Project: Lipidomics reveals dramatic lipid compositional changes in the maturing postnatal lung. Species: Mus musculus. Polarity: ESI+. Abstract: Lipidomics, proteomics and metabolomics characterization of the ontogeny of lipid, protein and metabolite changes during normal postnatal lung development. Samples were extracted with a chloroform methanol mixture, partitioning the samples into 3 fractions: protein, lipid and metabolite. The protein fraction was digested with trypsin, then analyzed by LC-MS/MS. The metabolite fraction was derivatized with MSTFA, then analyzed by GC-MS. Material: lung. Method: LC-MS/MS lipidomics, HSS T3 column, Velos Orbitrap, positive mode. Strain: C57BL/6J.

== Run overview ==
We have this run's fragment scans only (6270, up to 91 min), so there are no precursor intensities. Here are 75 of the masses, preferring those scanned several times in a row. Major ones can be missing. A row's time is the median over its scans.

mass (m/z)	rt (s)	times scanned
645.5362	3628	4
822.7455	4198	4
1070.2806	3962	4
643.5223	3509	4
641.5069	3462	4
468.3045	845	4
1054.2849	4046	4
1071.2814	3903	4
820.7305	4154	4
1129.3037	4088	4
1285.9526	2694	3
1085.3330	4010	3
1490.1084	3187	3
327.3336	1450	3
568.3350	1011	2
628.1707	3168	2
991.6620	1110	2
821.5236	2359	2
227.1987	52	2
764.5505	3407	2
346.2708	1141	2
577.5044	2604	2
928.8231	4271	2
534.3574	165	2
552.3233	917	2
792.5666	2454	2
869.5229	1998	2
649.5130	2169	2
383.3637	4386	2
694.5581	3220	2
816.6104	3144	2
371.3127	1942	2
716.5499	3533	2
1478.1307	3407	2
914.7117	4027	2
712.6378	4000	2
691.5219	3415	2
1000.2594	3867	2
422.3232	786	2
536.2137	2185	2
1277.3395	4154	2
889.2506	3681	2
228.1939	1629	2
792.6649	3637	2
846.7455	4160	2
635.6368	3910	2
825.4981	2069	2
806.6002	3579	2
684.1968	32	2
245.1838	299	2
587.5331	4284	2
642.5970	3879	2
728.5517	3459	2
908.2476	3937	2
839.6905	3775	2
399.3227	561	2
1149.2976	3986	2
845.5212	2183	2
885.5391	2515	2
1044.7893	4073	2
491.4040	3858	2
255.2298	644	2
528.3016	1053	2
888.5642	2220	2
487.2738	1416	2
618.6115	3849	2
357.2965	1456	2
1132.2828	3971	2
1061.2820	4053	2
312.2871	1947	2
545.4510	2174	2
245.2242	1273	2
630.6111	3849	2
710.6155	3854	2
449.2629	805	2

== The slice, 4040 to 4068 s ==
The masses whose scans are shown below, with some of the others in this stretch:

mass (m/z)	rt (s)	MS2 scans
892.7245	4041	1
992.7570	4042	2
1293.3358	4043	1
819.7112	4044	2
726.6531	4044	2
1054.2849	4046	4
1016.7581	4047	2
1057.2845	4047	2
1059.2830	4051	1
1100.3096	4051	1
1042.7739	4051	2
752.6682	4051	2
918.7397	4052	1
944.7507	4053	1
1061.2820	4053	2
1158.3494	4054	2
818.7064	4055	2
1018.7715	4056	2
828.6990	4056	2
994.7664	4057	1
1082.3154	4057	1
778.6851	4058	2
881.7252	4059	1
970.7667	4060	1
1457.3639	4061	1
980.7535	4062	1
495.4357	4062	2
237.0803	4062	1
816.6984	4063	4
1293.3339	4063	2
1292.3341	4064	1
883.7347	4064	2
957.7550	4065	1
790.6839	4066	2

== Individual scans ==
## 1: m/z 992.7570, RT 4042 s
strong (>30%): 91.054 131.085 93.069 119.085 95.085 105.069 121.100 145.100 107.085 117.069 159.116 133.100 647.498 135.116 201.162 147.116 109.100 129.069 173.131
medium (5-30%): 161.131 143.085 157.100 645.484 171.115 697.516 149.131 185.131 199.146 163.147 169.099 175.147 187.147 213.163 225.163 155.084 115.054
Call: triacylglycerol; TG 62:14; C65H98O6; [M+NH4]+.
Fragment ions: 91.054: C7H7+; 93.069: C7H9+; 95.085: C7H11+; 105.069: C8H9+; 107.085: C8H11+; 109.100: C8H13+; 115.054: C9H7+; 117.069: C9H9+; 119.085: C9H11+; 121.100: C9H13+; 129.069: C10H9+; 131.085: C10H11+; 133.100: C10H13+; 135.116: C10H15+; 143.085: C11H11+; 145.100: C11H13+; 147.116: C11H15+; 149.131: C11H17+; 155.084: C12H11+; 157.100: C12H13+; 159.116: C12H15+; 161.131: C12H17+; 163.147: C12H19+; 169.099: C13H13+; 171.115: C13H15+; 173.131: C13H17+; 175.147: C13H19+; 185.131: C14H17+; 187.147: C14H19+; 199.146: C15H19+; 201.162: C15H21+; 213.163: C16H21+; 225.163: C17H21+; 645.484: C43H65O4+; 647.498: C43H67O4+; 697.516: C47H69O4+

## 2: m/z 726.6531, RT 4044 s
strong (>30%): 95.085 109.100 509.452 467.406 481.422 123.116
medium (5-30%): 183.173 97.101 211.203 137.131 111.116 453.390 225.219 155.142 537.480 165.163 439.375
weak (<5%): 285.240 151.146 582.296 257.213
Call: triacylglycerol; TG 41:0; C44H84O6; [M+NH4]+. Only the total of carbons and double bonds is known.
Fragment ions: 95.085: C7H11+; 97.101: C7H13+; 109.100: C8H13+; 111.116: C8H15+; 123.116: C9H15+; 137.131: C10H17+; 151.146: C11H19+; 155.142: C10H19O+; 165.163: C12H21+; 183.173: C12H23O+; 211.203: C14H27O+; 225.219: C15H29O+; 285.240: C17H33O3+; 439.375: C27H51O4+; 453.390: C28H53O4+; 467.406: C29H55O4+; 481.422: C30H57O4+; 509.452: C32H61O4+

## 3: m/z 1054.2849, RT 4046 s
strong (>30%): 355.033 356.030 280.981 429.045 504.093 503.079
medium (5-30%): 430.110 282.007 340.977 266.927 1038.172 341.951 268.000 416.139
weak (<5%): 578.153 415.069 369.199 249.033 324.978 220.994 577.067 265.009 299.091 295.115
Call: Reads as siloxane background ion. This scan alone may not settle the call.

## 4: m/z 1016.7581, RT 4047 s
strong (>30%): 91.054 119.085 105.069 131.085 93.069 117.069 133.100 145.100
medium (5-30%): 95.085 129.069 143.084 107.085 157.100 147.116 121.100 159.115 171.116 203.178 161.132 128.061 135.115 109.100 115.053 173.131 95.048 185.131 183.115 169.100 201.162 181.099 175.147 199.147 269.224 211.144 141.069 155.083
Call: Ion C67H102NO6+, likely [M+NH4]+ of C67H98O6; structure open.
Fragment ions: 91.054: C7H7+; 93.069: C7H9+; 95.048: C6H7O+; 95.085: C7H11+; 105.069: C8H9+; 107.085: C8H11+; 109.100: C8H13+; 115.053: C9H7+; 117.069: C9H9+; 119.085: C9H11+; 121.100: C9H13+; 128.061: C10H8+•; 129.069: C10H9+; 131.085: C10H11+; 133.100: C10H13+; 135.115: C10H15+; 141.069: C11H9+; 143.084: C11H11+; 145.100: C11H13+; 147.116: C11H15+; 157.100: C12H13+; 159.115: C12H15+; 161.132: C12H17+; 169.100: C13H13+; 171.116: C13H15+; 173.131: C13H17+; 175.147: C13H19+; 181.099: C14H13+; 183.115: C14H15+; 185.131: C14H17+; 199.147: C15H19+; 201.162: C15H21+; 203.178: C15H23+; 269.224: C20H29+

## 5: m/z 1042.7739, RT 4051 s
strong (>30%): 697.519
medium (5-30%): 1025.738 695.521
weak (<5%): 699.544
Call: Tentative composition C69H104NO6+. This scan alone may not settle the call.

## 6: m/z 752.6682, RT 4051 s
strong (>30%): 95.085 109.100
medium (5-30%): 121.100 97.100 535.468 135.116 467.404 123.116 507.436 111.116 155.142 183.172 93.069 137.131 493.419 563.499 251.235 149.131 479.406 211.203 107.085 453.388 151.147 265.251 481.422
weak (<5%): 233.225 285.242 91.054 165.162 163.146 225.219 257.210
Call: Level 3: TG 43:1 | C46H86O6 | [M+NH4]+. Sum composition; the individual chains are not resolved.
Fragment ions: 91.054: C7H7+; 93.069: C7H9+; 95.085: C7H11+; 97.100: C7H13+; 107.085: C8H11+; 109.100: C8H13+; 111.116: C8H15+; 121.100: C9H13+; 123.116: C9H15+; 135.116: C10H15+; 137.131: C10H17+; 149.131: C11H17+; 151.147: C11H19+; 155.142: C10H19O+; 165.162: C12H21+; 183.172: C12H23O+; 211.203: C14H27O+; 233.225: C17H29+; 251.235: C17H31O+; 265.251: C18H33O+; 479.406: C30H55O4+; 481.422: C30H57O4+; 507.436: C32H59O4+; 535.468: C34H63O4+; 563.499: C36H67O4+

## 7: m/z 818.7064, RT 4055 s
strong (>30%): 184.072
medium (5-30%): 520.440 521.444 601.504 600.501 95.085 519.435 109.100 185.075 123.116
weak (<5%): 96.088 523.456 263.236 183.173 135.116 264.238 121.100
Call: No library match. No formula scored well. By mass alone: 123.116 C9H15+, 109.100 C8H13+, 95.085 C7H11+.

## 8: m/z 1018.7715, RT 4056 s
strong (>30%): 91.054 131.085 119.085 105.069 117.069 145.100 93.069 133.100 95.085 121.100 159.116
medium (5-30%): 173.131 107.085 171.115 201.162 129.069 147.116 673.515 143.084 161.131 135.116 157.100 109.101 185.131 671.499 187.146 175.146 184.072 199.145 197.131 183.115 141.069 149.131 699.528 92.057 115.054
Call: Ion C67H104NO6+, likely [M+NH4]+ of C67H100O6; structure open.
Fragment ions: 91.054: C7H7+; 93.069: C7H9+; 95.085: C7H11+; 105.069: C8H9+; 107.085: C8H11+; 109.101: C8H13+; 115.054: C9H7+; 117.069: C9H9+; 119.085: C9H11+; 121.100: C9H13+; 129.069: C10H9+; 131.085: C10H11+; 133.100: C10H13+; 135.116: C10H15+; 141.069: C11H9+; 143.084: C11H11+; 145.100: C11H13+; 147.116: C11H15+; 149.131: C11H17+; 157.100: C12H13+; 159.116: C12H15+; 161.131: C12H17+; 171.115: C13H15+; 173.131: C13H17+; 175.146: C13H19+; 183.115: C14H15+; 185.131: C14H17+; 187.146: C14H19+; 197.131: C15H17+; 201.162: C15H21+; 671.499: C45H67O4+; 673.515: C45H69O4+; 699.528: C47H71O4+

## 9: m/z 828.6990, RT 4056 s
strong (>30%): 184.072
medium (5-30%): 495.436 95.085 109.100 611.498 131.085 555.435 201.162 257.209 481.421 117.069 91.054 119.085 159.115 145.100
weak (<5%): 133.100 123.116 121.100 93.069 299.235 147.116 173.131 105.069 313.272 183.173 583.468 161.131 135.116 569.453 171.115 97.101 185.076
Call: Lipid: TG 49:5 (C52H90O6, [M+NH4]+).
Fragment ions: 91.054: C7H7+; 93.069: C7H9+; 95.085: C7H11+; 105.069: C8H9+; 109.100: C8H13+; 117.069: C9H9+; 119.085: C9H11+; 121.100: C9H13+; 123.116: C9H15+; 131.085: C10H11+; 133.100: C10H13+; 145.100: C11H13+; 147.116: C11H15+; 159.115: C12H15+; 173.131: C13H17+; 183.173: C12H23O+; 201.162: C15H21+; 257.209: C15H29O3+; 299.235: C21H31O+; 313.272: C19H37O3+; 481.421: C30H57O4+; 495.436: C31H59O4+; 555.435: C36H59O4+; 611.498: C40H67O4+

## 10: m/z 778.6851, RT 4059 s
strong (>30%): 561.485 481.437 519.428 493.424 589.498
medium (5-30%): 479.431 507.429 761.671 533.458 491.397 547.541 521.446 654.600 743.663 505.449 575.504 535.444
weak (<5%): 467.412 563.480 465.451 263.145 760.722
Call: Composition C48H92NO6+; not identified further.

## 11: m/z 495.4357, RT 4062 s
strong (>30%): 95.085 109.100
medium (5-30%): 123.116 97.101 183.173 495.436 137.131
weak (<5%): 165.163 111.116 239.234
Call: Composition C31H59O4+; not identified further.
Fragment ions: 95.085: C7H11+; 97.101: C7H13+; 109.100: C8H13+; 111.116: C8H15+; 123.116: C9H15+; 137.131: C10H17+; 165.163: C12H21+; 183.173: C12H23O+; 495.436: C31H59O4+ precursor

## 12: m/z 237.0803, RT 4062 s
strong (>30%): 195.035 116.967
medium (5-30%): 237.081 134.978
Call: Reads as inorganic or metal-containing ion.

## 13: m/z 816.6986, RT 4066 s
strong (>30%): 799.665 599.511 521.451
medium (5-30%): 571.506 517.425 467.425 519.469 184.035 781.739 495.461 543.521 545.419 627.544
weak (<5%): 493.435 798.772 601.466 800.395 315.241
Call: Tentative composition C51H94NO6+.

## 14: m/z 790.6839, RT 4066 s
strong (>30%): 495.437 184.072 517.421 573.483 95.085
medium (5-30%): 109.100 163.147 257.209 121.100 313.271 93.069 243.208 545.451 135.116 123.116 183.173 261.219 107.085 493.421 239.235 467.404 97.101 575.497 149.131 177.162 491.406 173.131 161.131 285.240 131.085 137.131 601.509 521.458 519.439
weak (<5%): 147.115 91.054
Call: [M+NH4]+ of TG 46:3, C49H88O6 (rule-based lipid annotation). Only the total of carbons and double bonds is known.
Fragment ions: 91.054: C7H7+; 93.069: C7H9+; 95.085: C7H11+; 97.101: C7H13+; 107.085: C8H11+; 109.100: C8H13+; 121.100: C9H13+; 123.116: C9H15+; 131.085: C10H11+; 135.116: C10H15+; 137.131: C10H17+; 147.115: C11H15+; 149.131: C11H17+; 161.131: C12H17+; 163.147: C12H19+; 173.131: C13H17+; 177.162: C13H21+; 183.173: C12H23O+; 239.235: C16H31O+; 243.208: C18H27+; 257.209: C15H29O3+; 261.219: C18H29O+; 285.240: C17H33O3+; 313.271: C19H37O3+; 491.406: C31H55O4+; 493.421: C31H57O4+; 495.437: C31H59O4+; 517.421: C33H57O4+; 545.451: C35H61O4+; 573.483: C37H65O4+

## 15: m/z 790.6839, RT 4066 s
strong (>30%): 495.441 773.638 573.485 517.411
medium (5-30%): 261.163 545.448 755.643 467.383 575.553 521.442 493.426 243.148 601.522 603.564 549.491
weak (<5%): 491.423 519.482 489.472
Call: Composition C49H92NO6+; not identified further.

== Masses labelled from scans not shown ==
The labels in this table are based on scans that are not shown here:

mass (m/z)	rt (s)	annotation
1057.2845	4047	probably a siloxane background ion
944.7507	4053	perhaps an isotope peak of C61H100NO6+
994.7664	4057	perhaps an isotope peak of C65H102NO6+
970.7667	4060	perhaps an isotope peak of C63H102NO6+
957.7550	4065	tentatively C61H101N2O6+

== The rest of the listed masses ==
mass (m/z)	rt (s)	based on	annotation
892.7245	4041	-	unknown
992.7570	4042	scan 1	TG 62:14, C65H98O6 [M+NH4]+
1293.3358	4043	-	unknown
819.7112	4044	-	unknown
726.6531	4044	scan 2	TG 41:0, C44H84O6 [M+NH4]+
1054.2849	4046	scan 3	probably a siloxane background ion
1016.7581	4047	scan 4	probably C67H98O6 [M+NH4]+
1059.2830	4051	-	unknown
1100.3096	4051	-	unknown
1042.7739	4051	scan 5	tentatively C69H104NO6+
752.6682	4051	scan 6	TG 43:1, C46H86O6 [M+NH4]+
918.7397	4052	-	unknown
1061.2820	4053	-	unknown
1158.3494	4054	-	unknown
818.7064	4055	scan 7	unknown
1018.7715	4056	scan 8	probably C67H100O6 [M+NH4]+
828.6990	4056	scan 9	TG 49:5, C52H90O6 [M+NH4]+
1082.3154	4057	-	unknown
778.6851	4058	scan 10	probably C48H92NO6+
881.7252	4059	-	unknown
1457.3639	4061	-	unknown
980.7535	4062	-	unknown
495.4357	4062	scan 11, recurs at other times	C31H59O4+ (perhaps background, or a peak's tail)
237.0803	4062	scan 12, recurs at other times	probably an inorganic or metal-containing ion (perhaps background, or a peak's tail)
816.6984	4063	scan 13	tentatively C51H94NO6+
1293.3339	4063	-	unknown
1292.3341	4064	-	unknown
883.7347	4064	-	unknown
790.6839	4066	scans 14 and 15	TG 46:3, C49H88O6 [M+NH4]+